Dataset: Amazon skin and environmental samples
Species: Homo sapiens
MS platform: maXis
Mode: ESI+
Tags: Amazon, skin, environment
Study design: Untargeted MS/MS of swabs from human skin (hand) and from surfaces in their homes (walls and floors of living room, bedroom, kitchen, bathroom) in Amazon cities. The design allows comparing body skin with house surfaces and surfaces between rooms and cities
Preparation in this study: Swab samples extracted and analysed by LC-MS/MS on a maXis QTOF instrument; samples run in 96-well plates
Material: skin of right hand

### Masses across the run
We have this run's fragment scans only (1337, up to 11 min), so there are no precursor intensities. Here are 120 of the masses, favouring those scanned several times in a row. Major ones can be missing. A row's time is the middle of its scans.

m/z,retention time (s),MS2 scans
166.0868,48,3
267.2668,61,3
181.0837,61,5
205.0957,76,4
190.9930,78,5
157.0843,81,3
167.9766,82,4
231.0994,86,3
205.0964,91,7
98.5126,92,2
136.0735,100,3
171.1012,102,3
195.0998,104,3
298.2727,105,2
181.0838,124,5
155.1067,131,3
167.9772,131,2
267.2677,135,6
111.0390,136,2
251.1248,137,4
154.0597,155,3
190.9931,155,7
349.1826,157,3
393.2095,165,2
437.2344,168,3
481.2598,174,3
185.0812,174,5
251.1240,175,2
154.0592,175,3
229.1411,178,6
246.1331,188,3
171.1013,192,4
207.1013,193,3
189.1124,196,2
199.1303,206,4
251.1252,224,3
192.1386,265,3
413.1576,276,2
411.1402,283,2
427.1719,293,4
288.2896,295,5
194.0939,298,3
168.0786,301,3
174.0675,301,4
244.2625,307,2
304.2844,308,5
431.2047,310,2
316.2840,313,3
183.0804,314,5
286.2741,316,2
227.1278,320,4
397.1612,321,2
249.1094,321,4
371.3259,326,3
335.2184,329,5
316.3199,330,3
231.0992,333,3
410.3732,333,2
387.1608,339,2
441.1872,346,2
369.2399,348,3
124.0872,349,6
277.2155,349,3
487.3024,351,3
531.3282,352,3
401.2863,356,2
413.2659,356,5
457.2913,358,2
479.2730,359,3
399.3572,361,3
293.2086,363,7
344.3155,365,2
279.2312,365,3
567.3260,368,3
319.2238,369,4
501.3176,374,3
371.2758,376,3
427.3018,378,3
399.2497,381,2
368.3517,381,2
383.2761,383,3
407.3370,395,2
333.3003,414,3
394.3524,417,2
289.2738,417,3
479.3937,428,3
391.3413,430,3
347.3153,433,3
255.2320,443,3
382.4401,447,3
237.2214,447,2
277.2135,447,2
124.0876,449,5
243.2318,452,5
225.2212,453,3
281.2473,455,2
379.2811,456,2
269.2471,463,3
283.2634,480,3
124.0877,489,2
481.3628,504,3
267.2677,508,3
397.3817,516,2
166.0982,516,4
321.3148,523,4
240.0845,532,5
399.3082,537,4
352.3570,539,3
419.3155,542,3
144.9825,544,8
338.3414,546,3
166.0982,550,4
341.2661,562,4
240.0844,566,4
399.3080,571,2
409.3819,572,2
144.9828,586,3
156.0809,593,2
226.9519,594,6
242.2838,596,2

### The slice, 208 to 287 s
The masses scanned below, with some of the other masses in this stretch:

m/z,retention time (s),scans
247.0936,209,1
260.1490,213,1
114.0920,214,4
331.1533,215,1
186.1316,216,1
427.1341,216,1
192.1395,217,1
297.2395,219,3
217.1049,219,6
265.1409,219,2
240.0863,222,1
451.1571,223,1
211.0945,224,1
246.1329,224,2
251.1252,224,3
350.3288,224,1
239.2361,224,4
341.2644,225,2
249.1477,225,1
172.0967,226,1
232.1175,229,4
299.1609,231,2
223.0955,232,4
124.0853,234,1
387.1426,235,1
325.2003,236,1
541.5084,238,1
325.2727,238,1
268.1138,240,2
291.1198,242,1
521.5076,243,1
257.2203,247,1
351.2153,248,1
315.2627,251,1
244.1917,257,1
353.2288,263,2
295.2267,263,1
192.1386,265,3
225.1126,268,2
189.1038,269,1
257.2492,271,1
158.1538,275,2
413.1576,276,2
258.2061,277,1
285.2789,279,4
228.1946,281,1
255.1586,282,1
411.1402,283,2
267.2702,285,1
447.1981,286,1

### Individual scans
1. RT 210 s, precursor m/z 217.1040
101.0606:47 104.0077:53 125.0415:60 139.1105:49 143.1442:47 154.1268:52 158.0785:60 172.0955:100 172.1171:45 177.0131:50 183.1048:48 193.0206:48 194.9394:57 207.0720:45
Unknown.

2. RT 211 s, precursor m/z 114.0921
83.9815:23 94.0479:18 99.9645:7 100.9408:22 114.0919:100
Ion formula C6H12NO+; adduct and structure open. This scan alone may not settle the call.

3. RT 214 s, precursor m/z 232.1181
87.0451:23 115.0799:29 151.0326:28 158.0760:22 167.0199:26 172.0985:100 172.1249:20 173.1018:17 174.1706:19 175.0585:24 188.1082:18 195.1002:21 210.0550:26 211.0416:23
Best ion formula, uncertain: C10H18NO5+. Some main peaks are unassigned, so the spectrum may be mixed.

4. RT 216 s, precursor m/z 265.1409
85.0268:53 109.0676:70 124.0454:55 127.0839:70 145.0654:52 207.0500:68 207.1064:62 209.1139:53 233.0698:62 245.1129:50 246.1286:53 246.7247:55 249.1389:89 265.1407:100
Best ion formula, uncertain: C13H22NaO4+. Another ion of the same compound would help confirm this. Some main peaks are unassigned, so the spectrum may be mixed.

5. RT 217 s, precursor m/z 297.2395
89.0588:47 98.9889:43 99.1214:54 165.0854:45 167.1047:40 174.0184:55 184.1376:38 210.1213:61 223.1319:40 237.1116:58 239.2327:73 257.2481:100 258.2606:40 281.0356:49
Fragments with one fitting formula: 89.0588 C4H9O2+. Often a marker: 89.0588 (polyethylene glycol unit); isomers are possible.

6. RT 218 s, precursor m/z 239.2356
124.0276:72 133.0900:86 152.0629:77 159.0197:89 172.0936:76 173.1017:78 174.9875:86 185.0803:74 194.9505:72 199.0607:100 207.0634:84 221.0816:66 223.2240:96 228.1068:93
Best ion formula, uncertain: C16H31O+. This scan alone may not settle the call. Some main peaks are unassigned, so the spectrum may be mixed.

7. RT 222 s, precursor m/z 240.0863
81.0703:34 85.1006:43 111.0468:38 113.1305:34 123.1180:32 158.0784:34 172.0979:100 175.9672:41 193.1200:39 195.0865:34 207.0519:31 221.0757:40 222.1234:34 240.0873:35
Fragments with one fitting formula: 81.0703 C6H9+.

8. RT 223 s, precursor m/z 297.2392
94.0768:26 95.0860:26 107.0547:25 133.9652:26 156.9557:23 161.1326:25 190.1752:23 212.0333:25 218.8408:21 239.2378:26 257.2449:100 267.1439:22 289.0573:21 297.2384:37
Fragments with one fitting formula: 95.0860 C7H11+.

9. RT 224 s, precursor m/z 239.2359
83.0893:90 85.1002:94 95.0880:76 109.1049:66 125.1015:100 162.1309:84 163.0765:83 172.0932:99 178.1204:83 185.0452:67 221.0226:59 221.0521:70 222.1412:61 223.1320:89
Best ion formula, uncertain: C16H31O+. This scan alone may not settle the call. Some main peaks are unassigned, so the spectrum may be mixed.

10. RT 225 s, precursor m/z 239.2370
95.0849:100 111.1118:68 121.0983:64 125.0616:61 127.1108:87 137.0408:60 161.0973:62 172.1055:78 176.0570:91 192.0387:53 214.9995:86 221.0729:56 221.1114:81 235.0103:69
Likely formula C16H30O ([M+H]+, ion C16H31O+). Some main peaks are unassigned, so the spectrum may be mixed.

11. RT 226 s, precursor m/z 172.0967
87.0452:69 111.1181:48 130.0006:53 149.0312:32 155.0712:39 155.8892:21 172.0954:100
Best ion formula, uncertain: C8H14NO3+.

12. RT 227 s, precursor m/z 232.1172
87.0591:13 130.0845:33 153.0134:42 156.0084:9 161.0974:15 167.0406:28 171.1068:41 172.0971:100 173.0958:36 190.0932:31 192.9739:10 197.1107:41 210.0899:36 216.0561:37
Best ion formula, uncertain: C10H18NO5+. This scan alone may not settle the call. Some main peaks are unassigned, so the spectrum may be mixed.

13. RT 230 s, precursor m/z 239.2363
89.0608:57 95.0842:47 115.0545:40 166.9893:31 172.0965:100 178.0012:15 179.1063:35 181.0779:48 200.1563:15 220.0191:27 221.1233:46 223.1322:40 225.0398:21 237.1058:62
Best ion formula, uncertain: C16H31O+. This scan alone may not settle the call. Some main peaks are unassigned, so the spectrum may be mixed.

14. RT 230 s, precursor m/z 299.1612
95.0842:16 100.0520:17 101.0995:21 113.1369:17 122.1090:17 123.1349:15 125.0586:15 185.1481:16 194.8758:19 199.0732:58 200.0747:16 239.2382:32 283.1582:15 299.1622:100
Best ion formula, uncertain: C12H28O6P+. This scan alone may not settle the call. Some main peaks are unassigned, so the spectrum may be mixed.

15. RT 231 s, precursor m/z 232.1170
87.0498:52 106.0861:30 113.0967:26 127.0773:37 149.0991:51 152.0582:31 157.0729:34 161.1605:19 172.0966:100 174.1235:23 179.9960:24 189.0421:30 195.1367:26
Best ion formula, uncertain: C10H18NO5+. This scan alone may not settle the call.

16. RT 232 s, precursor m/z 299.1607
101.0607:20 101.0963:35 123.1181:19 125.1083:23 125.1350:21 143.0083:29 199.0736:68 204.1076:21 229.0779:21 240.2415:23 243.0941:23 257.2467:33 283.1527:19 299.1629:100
Best ion formula, uncertain: C12H28O6P+. This scan alone may not settle the call. Some main peaks are unassigned, so the spectrum may be mixed.

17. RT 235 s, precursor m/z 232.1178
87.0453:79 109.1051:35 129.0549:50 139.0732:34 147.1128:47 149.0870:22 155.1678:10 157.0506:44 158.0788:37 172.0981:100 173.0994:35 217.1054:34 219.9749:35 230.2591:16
Best ion formula, uncertain: C10H18NO5+. This scan alone may not settle the call.

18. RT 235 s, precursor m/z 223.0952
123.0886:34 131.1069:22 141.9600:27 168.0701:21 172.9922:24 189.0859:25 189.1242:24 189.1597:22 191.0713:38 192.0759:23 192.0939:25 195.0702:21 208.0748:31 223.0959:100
Ion formula C12H15O4+; adduct and structure open. This scan alone may not settle the call.

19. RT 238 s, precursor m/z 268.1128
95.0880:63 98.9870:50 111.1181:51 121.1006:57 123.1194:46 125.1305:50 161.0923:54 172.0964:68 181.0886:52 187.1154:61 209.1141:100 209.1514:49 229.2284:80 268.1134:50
Fragments with one fitting formula: 121.1006 C9H13+.

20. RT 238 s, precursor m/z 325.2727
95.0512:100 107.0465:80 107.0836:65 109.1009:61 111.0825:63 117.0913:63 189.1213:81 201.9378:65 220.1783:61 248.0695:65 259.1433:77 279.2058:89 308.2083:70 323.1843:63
Fragments with one fitting formula: 117.0913 C6H13O2+, 109.1009 C8H13+.

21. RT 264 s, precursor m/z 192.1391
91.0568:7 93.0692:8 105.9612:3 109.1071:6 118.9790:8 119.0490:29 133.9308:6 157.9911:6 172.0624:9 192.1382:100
Ion formula C12H18NO+; adduct and structure open.

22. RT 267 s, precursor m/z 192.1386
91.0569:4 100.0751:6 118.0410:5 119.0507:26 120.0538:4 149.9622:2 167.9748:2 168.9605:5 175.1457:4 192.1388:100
[M+H]+ of C12H17NO; best candidate, uncertain: DEET, CCN(CC)C(=O)c1cccc(C)c1.

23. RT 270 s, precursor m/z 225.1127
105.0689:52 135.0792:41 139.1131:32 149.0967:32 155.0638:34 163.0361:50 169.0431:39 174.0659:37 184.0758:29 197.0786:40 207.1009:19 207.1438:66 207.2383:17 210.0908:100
Precursor loses H2O to 207.1009, C3H2O3 to 139.1131. Fragments with one fitting formula: 149.0967 C10H13O+.

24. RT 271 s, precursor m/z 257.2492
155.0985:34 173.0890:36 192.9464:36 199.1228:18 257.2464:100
Best ion formula, uncertain: C16H33O2+. This scan alone may not settle the call.

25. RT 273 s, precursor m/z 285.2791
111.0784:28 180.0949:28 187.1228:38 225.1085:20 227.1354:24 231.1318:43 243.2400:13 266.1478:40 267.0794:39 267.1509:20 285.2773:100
Best ion formula, uncertain: C18H37O2+. Some main peaks are unassigned, so the spectrum may be mixed.

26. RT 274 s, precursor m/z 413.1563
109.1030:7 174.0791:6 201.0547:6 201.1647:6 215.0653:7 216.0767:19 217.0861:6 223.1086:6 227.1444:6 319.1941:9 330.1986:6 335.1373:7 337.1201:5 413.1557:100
Best ion formula, uncertain: C21H26NaO7+. This scan alone may not settle the call.

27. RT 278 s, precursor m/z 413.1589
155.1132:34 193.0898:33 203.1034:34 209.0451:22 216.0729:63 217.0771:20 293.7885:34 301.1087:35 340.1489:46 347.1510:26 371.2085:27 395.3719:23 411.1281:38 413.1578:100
Best ion formula, uncertain: C21H26NaO7+. This scan alone may not settle the call.

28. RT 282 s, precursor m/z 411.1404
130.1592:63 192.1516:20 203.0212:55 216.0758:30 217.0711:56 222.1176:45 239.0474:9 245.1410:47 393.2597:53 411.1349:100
Candidate ion formulas, none certain: C19H27N2O4S2+ 0.09. Fragments with one fitting formula: 130.1592 C8H20N+.

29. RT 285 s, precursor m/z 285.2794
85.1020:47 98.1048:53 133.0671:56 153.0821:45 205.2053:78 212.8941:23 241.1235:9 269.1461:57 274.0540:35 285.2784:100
Best ion formula, uncertain: C18H37O2+. Some main peaks are unassigned, so the spectrum may be mixed.

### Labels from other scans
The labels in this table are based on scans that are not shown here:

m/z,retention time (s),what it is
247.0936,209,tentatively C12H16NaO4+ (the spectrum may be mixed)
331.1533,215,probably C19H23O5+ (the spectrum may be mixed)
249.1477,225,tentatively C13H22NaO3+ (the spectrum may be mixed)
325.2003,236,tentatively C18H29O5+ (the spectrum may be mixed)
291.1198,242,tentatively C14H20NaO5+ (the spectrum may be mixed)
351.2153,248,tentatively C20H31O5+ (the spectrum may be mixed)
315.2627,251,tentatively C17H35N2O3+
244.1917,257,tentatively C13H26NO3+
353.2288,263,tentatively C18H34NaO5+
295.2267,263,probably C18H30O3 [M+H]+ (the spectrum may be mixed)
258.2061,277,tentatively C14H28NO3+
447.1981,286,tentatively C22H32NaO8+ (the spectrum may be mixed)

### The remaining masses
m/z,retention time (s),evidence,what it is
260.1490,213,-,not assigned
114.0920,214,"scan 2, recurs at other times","probably C6H12NO+ (perhaps background, or a peak's tail)"
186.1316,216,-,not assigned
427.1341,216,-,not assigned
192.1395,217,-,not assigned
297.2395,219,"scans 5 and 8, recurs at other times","not assigned (perhaps background, or a peak's tail)"
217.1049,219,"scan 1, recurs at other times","not assigned (perhaps background, or a peak's tail)"
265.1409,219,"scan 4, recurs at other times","tentatively C13H22NaO4+ (the spectrum may be mixed) (perhaps background, or a peak's tail)"
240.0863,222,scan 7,not assigned
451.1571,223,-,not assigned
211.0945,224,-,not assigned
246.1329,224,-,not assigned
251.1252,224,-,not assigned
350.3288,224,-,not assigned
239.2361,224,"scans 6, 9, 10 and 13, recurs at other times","probably C16H30O [M+H]+ (the spectrum may be mixed) (perhaps background, or a peak's tail)"
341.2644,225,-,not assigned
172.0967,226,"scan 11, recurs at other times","tentatively C8H14NO3+ (perhaps background, or a peak's tail)"
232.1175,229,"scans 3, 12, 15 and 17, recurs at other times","tentatively C10H18NO5+ (the spectrum may be mixed) (perhaps background, or a peak's tail)"
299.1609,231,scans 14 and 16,tentatively C12H28O6P+ (the spectrum may be mixed)
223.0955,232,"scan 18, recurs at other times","probably C12H15O4+ (perhaps background, or a peak's tail)"
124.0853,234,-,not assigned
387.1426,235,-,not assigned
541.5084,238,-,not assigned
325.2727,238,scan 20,not assigned
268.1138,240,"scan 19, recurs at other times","not assigned (perhaps background, or a peak's tail)"
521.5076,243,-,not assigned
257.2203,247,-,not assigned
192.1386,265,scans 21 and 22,"tentatively DEET, C12H17NO [M+H]+"
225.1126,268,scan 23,not assigned
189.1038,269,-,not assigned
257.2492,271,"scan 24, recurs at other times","tentatively C16H33O2+ (perhaps background, or a peak's tail)"
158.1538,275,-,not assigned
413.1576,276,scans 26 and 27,tentatively C21H26NaO7+
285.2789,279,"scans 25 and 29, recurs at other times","tentatively C18H37O2+ (the spectrum may be mixed) (perhaps background, or a peak's tail)"
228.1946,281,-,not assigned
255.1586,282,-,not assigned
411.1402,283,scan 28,not assigned
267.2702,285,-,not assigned